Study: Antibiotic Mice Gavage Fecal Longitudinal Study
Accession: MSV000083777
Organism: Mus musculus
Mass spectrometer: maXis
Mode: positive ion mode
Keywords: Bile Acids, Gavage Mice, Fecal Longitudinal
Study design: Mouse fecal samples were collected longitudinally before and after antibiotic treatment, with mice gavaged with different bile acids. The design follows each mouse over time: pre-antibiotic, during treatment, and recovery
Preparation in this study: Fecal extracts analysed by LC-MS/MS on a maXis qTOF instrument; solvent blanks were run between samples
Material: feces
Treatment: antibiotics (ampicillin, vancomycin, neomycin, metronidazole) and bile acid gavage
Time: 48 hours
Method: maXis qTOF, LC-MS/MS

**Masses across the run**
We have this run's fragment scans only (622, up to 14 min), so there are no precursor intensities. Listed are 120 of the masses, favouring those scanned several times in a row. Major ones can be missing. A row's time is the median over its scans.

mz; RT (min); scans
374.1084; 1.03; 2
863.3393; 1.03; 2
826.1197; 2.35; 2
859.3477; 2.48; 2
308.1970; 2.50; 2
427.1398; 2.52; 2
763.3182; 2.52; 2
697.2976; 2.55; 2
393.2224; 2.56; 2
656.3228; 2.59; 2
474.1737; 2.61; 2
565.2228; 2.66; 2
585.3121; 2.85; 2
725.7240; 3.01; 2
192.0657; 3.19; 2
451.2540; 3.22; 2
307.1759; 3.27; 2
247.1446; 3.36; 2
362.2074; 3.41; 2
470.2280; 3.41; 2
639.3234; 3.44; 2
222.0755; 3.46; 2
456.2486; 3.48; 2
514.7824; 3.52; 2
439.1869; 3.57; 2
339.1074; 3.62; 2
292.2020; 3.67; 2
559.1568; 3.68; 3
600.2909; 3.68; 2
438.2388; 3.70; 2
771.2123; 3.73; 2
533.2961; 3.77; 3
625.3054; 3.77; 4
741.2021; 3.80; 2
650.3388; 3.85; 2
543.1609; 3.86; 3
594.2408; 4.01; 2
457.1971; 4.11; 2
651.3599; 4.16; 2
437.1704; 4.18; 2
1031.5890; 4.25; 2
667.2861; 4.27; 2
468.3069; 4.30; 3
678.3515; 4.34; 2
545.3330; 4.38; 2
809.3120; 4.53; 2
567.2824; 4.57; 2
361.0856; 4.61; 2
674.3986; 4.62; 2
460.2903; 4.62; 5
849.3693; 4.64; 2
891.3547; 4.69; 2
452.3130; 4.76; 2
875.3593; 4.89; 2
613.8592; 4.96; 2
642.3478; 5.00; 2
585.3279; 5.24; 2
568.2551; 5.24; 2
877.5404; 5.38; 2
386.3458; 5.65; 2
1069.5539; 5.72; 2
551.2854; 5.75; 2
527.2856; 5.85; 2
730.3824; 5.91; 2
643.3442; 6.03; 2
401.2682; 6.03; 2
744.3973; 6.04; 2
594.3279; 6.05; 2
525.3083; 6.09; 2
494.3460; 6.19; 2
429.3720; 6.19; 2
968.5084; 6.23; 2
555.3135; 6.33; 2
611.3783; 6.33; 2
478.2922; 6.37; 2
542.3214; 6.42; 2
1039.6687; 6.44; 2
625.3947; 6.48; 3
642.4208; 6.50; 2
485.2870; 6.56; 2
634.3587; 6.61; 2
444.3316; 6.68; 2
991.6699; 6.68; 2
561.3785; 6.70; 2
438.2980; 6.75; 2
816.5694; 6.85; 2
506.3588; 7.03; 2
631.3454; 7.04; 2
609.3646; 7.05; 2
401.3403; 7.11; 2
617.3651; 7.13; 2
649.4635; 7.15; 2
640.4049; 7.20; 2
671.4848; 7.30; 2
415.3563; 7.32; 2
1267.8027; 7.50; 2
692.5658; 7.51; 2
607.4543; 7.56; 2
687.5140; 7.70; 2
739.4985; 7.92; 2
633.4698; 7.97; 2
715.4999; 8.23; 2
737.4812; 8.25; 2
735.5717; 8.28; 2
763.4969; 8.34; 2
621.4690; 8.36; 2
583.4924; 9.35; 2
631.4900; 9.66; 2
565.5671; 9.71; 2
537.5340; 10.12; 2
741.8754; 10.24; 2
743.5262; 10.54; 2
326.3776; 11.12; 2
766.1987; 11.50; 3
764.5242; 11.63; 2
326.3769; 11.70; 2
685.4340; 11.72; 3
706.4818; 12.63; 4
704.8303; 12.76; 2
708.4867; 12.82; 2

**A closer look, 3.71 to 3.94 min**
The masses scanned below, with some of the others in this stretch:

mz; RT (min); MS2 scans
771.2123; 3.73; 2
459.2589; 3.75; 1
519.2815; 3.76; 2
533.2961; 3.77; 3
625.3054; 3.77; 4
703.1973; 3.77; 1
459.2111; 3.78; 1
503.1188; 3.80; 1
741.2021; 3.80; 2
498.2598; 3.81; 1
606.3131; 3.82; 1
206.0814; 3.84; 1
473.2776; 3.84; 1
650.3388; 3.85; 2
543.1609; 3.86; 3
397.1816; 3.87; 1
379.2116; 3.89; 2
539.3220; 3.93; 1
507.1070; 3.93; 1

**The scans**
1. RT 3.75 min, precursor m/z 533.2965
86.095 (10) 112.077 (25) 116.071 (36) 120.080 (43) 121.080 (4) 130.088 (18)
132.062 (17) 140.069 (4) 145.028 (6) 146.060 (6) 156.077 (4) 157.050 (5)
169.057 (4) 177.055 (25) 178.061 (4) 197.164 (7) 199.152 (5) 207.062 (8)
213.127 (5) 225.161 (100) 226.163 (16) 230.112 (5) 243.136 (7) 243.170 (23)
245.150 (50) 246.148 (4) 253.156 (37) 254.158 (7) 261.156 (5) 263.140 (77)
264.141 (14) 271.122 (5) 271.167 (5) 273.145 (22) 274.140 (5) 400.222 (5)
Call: Best ion formula, uncertain: C27H41N4O7+.

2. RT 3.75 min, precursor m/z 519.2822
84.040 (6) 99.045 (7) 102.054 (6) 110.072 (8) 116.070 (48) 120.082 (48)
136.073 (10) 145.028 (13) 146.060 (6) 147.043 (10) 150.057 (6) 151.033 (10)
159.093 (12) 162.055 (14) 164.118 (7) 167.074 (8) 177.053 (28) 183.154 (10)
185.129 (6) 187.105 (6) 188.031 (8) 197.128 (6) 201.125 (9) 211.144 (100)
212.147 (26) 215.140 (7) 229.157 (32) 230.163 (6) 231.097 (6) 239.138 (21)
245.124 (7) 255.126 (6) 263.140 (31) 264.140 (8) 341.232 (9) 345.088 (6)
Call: C26H39N4O7+; most likely C26H38N4O7 as [M+H]+. No structure assigned.
Annotated peaks:
  263.140 C17H17N3+•
  245.124 C9H17N4O4+
  239.138 C12H19N2O3+
  231.097 C9H15N2O5+
  229.157 C14H19N3+•
  211.144 C11H19N2O2+
  197.128 C10H17N2O2+
  185.129 C9H17N2O2+
  177.053 C8H7N3O2+•
  164.118 C9H14N3+
  162.055 C9H8NO2+
  147.043 C9H7O2+
  146.060 C9H8NO+
  145.028 C9H5O2+
  116.070 C5H10NO2+
  110.072 C5H8N3+
  102.054 C4H8NO2+
  99.045 C5H7O2+

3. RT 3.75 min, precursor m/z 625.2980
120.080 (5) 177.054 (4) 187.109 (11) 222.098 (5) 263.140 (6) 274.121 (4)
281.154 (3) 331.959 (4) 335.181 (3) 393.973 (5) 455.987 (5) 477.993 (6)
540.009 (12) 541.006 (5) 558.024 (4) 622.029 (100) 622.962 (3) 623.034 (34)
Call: Best ion formula, uncertain: C29H42N6NaO8+. This spectrum alone may not be enough to confirm it. Much of the strong signal is not assigned to this ion.

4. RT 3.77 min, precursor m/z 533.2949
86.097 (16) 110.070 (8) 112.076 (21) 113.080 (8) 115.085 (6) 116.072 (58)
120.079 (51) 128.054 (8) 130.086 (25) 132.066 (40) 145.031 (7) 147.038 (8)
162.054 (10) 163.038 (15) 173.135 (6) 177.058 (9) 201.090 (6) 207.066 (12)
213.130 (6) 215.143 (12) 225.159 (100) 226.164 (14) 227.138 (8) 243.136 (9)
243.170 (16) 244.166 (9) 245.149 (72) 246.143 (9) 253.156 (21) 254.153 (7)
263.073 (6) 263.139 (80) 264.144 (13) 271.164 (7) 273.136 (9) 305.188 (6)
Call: C27H41N4O7+; most likely C27H40N4O7 as [M+H]+. No structure assigned.
Annotated peaks:
  271.164 C13H23N2O4+
  263.139 C14H19N2O3+
  254.153 C17H20NO+
  245.149 C11H21N2O4+
  243.170 C12H23N2O3+
  227.138 C11H19N2O3+
  225.159 C12H21N2O2+
  215.143 C15H19O+
  207.066 C12H7N4+
  163.038 C9H7O3+
  162.054 C9H8NO2+
  132.066 C5H10NO3+
  130.086 C6H12NO2+
  112.076 C6H10NO+
  110.070 C5H8N3+

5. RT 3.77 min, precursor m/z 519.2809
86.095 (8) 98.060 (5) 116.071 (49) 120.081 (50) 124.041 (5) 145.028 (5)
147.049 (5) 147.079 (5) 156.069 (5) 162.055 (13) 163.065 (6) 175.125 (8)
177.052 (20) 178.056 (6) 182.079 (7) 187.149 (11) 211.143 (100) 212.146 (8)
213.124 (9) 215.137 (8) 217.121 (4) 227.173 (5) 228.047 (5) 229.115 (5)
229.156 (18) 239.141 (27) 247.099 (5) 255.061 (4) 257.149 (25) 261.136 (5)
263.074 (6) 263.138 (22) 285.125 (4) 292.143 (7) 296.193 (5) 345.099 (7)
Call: C26H39N4O7+; most likely C26H38N4O7 as [M+H]+. No structure assigned.
Annotated peaks:
  263.138 C14H19N2O3+
  257.149 C12H21N2O4+
  255.061 C10H11N2O6+
  239.141 C15H17N3+•
  211.143 C11H19N2O2+
  187.149 C14H19+
  177.052 C8H7N3O2+•
  162.055 C9H8NO2+
  147.079 C10H11O+
  145.028 C9H5O2+
  120.081 C8H10N+
  116.071 C5H10NO2+
  98.060 C5H8NO+

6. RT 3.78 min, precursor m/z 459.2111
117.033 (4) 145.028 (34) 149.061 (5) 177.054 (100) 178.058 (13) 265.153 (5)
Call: Best ion formula, uncertain: C24H31N2O7+.
Annotated peaks:
  265.153 C14H21N2O3+ loss of C10H10O4
  177.054 C10H9O3+
  145.028 C9H5O2+
  117.033 C8H5O+

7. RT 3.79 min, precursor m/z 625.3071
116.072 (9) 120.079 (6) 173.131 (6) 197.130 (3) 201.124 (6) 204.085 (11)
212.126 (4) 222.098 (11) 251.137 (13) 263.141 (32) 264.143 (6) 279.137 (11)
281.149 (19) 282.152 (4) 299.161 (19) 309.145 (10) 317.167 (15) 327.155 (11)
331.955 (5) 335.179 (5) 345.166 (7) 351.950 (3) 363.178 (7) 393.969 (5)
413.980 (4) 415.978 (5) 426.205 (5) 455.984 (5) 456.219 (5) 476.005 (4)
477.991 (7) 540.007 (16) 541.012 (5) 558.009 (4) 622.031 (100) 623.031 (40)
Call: C29H45N4O11+; most likely C29H44N4O11 as [M+H]+. No structure assigned. Much of the strong signal is not assigned to this ion.

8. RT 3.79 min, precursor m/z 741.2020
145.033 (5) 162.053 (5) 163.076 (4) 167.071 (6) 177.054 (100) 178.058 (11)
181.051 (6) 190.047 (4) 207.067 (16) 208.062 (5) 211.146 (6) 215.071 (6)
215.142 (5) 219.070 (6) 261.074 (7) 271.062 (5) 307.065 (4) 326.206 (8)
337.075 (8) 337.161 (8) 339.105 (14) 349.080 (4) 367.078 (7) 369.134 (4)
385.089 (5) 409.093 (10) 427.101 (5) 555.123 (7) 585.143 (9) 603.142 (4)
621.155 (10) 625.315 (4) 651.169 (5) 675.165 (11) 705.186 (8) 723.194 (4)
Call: Best ion formula, uncertain: C36H37O17+. This scan alone may not settle the call.
Annotated peaks:
  651.169 C33H31O14+ loss of C3H6O3
  585.143 C25H29O16+ loss of C11H8O
  427.101 C22H19O9+
  337.075 C12H17O11+
  261.074 C14H13O5+
  215.142 C15H19O+
  177.054 C10H9O3+

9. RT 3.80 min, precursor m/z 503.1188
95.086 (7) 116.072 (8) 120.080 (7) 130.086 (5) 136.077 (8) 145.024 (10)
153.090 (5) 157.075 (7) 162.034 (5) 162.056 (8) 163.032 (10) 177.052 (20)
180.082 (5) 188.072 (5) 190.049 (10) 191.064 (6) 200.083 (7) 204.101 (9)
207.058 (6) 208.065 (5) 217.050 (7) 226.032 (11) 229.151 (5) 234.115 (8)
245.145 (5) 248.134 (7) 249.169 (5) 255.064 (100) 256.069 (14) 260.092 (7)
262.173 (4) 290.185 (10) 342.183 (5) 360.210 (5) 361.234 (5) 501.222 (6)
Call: C24H23O12+; most likely C24H22O12 as [M+H]+. No structure assigned. This scan alone may not settle the call.
Annotated peaks:
  255.064 C15H11O4+
  153.090 C9H13O2+
Chance of each structure for C24H22O12 [M+H]+:
  O=C(O)CC(=O)OCC1OC(Oc2cc(O)c3c(=O)c(-c4ccccc4)coc3c2)C(O)C(O)C1O 13%
  O=C(O)CC(=O)OC1C(Oc2ccc3c(=O)c(-c4ccc(O)cc4)coc3c2)OC(CO)C(O)C1O 6%
  Malonyldaidzin, O=C(O)CC(=O)OCC1OC(Oc2ccc3c(=O)c(-c4ccc(O)cc4)coc3c2)C(O)C(O)C1O 5%
  other 76%

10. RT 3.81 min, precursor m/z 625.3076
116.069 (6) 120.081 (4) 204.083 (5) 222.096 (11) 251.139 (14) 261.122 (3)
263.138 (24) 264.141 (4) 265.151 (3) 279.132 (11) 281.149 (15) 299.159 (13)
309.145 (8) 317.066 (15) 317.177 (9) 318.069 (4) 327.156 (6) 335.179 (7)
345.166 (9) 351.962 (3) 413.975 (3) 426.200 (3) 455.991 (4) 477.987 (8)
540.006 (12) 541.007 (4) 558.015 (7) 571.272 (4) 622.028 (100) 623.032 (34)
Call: C29H45N4O11+; most likely C29H44N4O11 as [M+H]+. No structure assigned. Much of the strong signal is not assigned to this ion.

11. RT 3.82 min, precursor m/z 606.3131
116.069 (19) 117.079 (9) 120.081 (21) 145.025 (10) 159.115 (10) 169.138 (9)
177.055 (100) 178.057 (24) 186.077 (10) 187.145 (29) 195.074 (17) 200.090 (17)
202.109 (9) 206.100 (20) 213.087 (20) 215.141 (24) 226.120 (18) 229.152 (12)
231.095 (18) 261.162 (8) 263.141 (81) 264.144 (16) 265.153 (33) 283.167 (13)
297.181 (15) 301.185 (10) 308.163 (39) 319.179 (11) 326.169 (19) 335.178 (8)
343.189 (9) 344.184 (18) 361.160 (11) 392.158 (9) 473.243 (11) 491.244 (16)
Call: Best ion formula, uncertain: C29H44N5O9+.
Annotated peaks:
  473.243 C27H31N5O3+•
  361.160 C15H25N2O8+
  343.189 C21H27O4+
  335.178 C26H23+
  319.179 C21H23N2O+
  297.181 C15H25N2O4+
  283.167 C17H21N3O+•
  265.153 C12H19N5O2+•
  263.141 C17H17N3+•
  231.095 C7H13N5O4+•
  226.120 C12H18O4+•
  215.141 C13H17N3+•
  213.087 C9H13N2O4+
  200.090 C7H12N4O3+•
  187.145 C9H19N2O2+
  186.077 C9H8N5+
  177.055 C10H9O3+
  145.025 C4H5N2O4+
  120.081 C8H10N+

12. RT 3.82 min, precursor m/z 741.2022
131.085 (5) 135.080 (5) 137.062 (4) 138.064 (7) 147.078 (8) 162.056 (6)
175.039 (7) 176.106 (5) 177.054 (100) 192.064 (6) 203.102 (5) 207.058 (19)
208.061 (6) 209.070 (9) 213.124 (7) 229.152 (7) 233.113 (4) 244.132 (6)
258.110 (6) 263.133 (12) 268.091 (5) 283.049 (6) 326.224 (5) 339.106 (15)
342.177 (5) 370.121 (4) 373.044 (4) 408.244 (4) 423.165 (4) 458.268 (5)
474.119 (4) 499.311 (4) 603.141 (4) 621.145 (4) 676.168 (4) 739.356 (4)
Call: C36H37O17+; most likely C36H36O17 as [M+H]+. No structure assigned. This scan alone may not settle the call.
Annotated peaks:
  621.145 C28H29O16+ loss of C8H8O
  339.106 C16H19O8+
  177.054 C10H9O3+
  175.039 C10H7O3+
  135.080 C9H11O+
  131.085 C10H11+

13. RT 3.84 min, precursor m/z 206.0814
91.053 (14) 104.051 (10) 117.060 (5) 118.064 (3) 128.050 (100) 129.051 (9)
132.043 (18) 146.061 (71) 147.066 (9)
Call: Best ion formula, uncertain: C11H12NO3+. This spectrum alone may not be enough to confirm it.
Annotated peaks:
  146.061 C9H8NO+ loss of C2H4O2
  128.050 C9H6N+ loss of C2H6O3
Chance of each structure for C11H11NO3 [M+H]+:
  Methyl oxindole-3-acetate, COC(=O)CC1C(=O)Nc2ccccc21 48%
  2-(4-oxo-2,3-dihydro-1H-quinolin-2-yl)acetic acid, O=C(O)CC1CC(=O)c2ccccc2N1 3%
  other 49%

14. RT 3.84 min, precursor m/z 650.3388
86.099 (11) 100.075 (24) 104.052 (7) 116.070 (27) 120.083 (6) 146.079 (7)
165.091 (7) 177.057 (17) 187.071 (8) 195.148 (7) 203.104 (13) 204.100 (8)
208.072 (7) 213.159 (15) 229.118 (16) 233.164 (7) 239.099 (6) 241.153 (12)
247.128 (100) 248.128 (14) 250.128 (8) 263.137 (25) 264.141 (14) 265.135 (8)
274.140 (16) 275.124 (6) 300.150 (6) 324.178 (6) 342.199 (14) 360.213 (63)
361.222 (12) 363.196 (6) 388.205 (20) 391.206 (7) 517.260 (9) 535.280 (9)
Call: C31H48N5O10+; most likely C31H47N5O10 as [M+H]+. No structure assigned.
Annotated peaks:
  391.206 C17H31N2O8+
  363.196 C24H27O3+
  360.213 C16H30N3O6+
  300.150 C8H22N5O7+
  275.124 C11H19N2O6+
  274.140 C11H20N3O5+
  263.137 C12H17N5O2+•
  248.128 C14H18NO3+
  247.128 C10H19N2O5+
  241.153 C10H19N5O2+•
  239.099 C6H15N4O6+
  233.164 C14H21N2O+
  229.118 C10H17N2O4+
  213.159 C11H21N2O2+
  187.071 C7H11N2O4+
  177.057 C13H7N+•
  165.091 C10H13O2+
  116.070 C5H10NO2+
  100.075 C5H10NO+

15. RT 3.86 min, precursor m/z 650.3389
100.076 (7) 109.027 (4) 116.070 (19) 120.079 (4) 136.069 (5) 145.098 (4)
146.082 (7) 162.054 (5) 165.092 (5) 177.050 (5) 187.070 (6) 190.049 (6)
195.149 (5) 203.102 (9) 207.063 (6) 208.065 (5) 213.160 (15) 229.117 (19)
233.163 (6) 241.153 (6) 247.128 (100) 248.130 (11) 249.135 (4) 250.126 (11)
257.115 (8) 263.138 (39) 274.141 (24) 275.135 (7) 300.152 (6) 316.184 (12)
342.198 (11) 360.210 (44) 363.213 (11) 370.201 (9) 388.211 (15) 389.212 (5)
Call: C31H48N5O10+; most likely C31H47N5O10 as [M+H]+. No structure assigned.
Annotated peaks:
  388.211 C22H30NO5+
  370.201 C22H28NO4+
  363.213 C16H31N2O7+
  342.198 C11H28N5O7+
  275.135 C10H19N4O5+
  263.138 C14H19N2O3+
  247.128 C10H19N2O5+
  213.160 C11H21N2O2+
  203.102 C8H15N2O4+
  195.149 C11H19N2O+
  190.049 C10H8NO3+
  187.070 C7H11N2O4+
  177.050 C5H9N2O5+
  162.054 C9H8NO2+
  145.098 C6H13N2O2+
  116.070 C5H10NO2+
  100.076 C5H10NO+

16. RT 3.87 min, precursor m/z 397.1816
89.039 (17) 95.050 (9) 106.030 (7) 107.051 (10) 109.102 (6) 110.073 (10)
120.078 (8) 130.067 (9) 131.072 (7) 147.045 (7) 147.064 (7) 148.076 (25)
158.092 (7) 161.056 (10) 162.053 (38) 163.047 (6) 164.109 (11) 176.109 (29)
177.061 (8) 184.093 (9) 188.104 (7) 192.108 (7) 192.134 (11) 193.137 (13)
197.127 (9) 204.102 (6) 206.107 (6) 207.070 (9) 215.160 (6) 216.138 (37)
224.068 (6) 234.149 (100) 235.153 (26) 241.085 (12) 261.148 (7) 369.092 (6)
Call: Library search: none. No confident formula. Low-mass fragments fit 158.092 C6H12N3O2+, 89.039 C7H5+.

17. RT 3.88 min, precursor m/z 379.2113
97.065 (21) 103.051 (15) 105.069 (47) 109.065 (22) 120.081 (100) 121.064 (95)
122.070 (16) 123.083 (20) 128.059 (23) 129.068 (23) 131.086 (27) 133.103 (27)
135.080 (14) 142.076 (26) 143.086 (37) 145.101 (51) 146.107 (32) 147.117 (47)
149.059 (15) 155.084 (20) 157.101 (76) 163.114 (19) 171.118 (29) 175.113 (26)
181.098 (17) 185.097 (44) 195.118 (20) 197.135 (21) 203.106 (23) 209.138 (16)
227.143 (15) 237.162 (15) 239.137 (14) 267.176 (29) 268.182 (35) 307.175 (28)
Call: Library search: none. No confident formula. Low-mass fragments fit 157.101 C12H13+, 147.117 C11H15+, 145.101 C11H13+, 143.086 C11H11+, 109.065 C7H9O+, 105.069 C8H9+, 103.051 C3H7N2O2+.

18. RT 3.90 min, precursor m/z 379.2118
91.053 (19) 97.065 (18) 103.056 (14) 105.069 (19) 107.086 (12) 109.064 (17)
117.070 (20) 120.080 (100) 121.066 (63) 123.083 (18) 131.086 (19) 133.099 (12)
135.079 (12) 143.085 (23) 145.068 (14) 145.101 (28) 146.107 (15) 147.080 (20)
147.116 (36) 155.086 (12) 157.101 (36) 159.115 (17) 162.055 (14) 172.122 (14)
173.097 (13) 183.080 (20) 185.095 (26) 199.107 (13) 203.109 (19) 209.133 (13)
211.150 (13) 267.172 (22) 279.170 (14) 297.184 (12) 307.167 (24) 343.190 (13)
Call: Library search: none. No confident formula. Precursor loses 2 H2O to 343.190. Low-mass fragments fit 157.101 C12H13+, 147.116 C11H15+, 145.101 C11H13+, 143.085 C11H11+, 131.086 C10H11+, 120.080 C8H10N+, 117.070 C9H9+, 107.086 C8H11+, 105.069 C8H9+.

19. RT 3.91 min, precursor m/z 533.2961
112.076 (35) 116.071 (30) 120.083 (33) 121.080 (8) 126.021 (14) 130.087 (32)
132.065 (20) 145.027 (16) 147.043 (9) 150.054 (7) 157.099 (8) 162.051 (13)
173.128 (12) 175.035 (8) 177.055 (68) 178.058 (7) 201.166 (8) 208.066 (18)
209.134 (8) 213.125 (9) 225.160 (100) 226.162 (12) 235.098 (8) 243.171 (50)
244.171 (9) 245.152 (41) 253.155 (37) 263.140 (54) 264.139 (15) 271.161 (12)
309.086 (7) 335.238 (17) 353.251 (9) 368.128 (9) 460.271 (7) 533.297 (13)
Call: Best ion formula, uncertain: C27H41N4O7+.
Annotated peaks:
  533.297 C27H41N4O7+ (precursor)
  335.238 C24H31O+ loss of C3H10N4O6
  271.161 C8H23N4O6+
  245.152 C14H19N3O+•
  235.098 C14H11N4+
  225.160 C12H21N2O2+
  177.055 C10H9O3+
  175.035 C5H7N2O5+
  173.128 C8H17N2O2+
  162.051 C4H8N3O4+
  150.054 C8H8NO2+
  147.043 C9H7O2+
  132.065 C5H10NO3+
  130.087 C6H12NO2+
  116.071 C5H10NO2+
  112.076 C6H10NO+

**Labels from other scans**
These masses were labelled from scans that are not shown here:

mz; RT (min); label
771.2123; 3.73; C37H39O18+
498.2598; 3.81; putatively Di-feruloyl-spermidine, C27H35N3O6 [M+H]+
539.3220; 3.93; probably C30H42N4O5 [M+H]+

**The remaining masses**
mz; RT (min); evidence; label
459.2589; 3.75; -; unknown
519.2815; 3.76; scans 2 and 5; probably C26H38N4O7 [M+H]+
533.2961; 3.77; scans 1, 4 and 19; probably C27H40N4O7 [M+H]+
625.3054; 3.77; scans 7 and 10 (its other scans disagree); probably C29H44N4O11 [M+H]+ (the spectrum may be mixed)
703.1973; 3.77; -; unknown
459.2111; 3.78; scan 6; tentatively C24H31N2O7+
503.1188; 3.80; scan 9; probably C24H22O12 [M+H]+
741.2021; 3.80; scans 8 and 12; probably C36H36O17 [M+H]+
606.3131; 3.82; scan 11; tentatively C29H44N5O9+
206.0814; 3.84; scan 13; tentatively C11H12NO3+
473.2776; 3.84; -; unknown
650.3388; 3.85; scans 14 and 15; probably C31H47N5O10 [M+H]+
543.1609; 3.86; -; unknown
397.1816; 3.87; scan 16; unknown
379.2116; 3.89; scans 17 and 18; unknown
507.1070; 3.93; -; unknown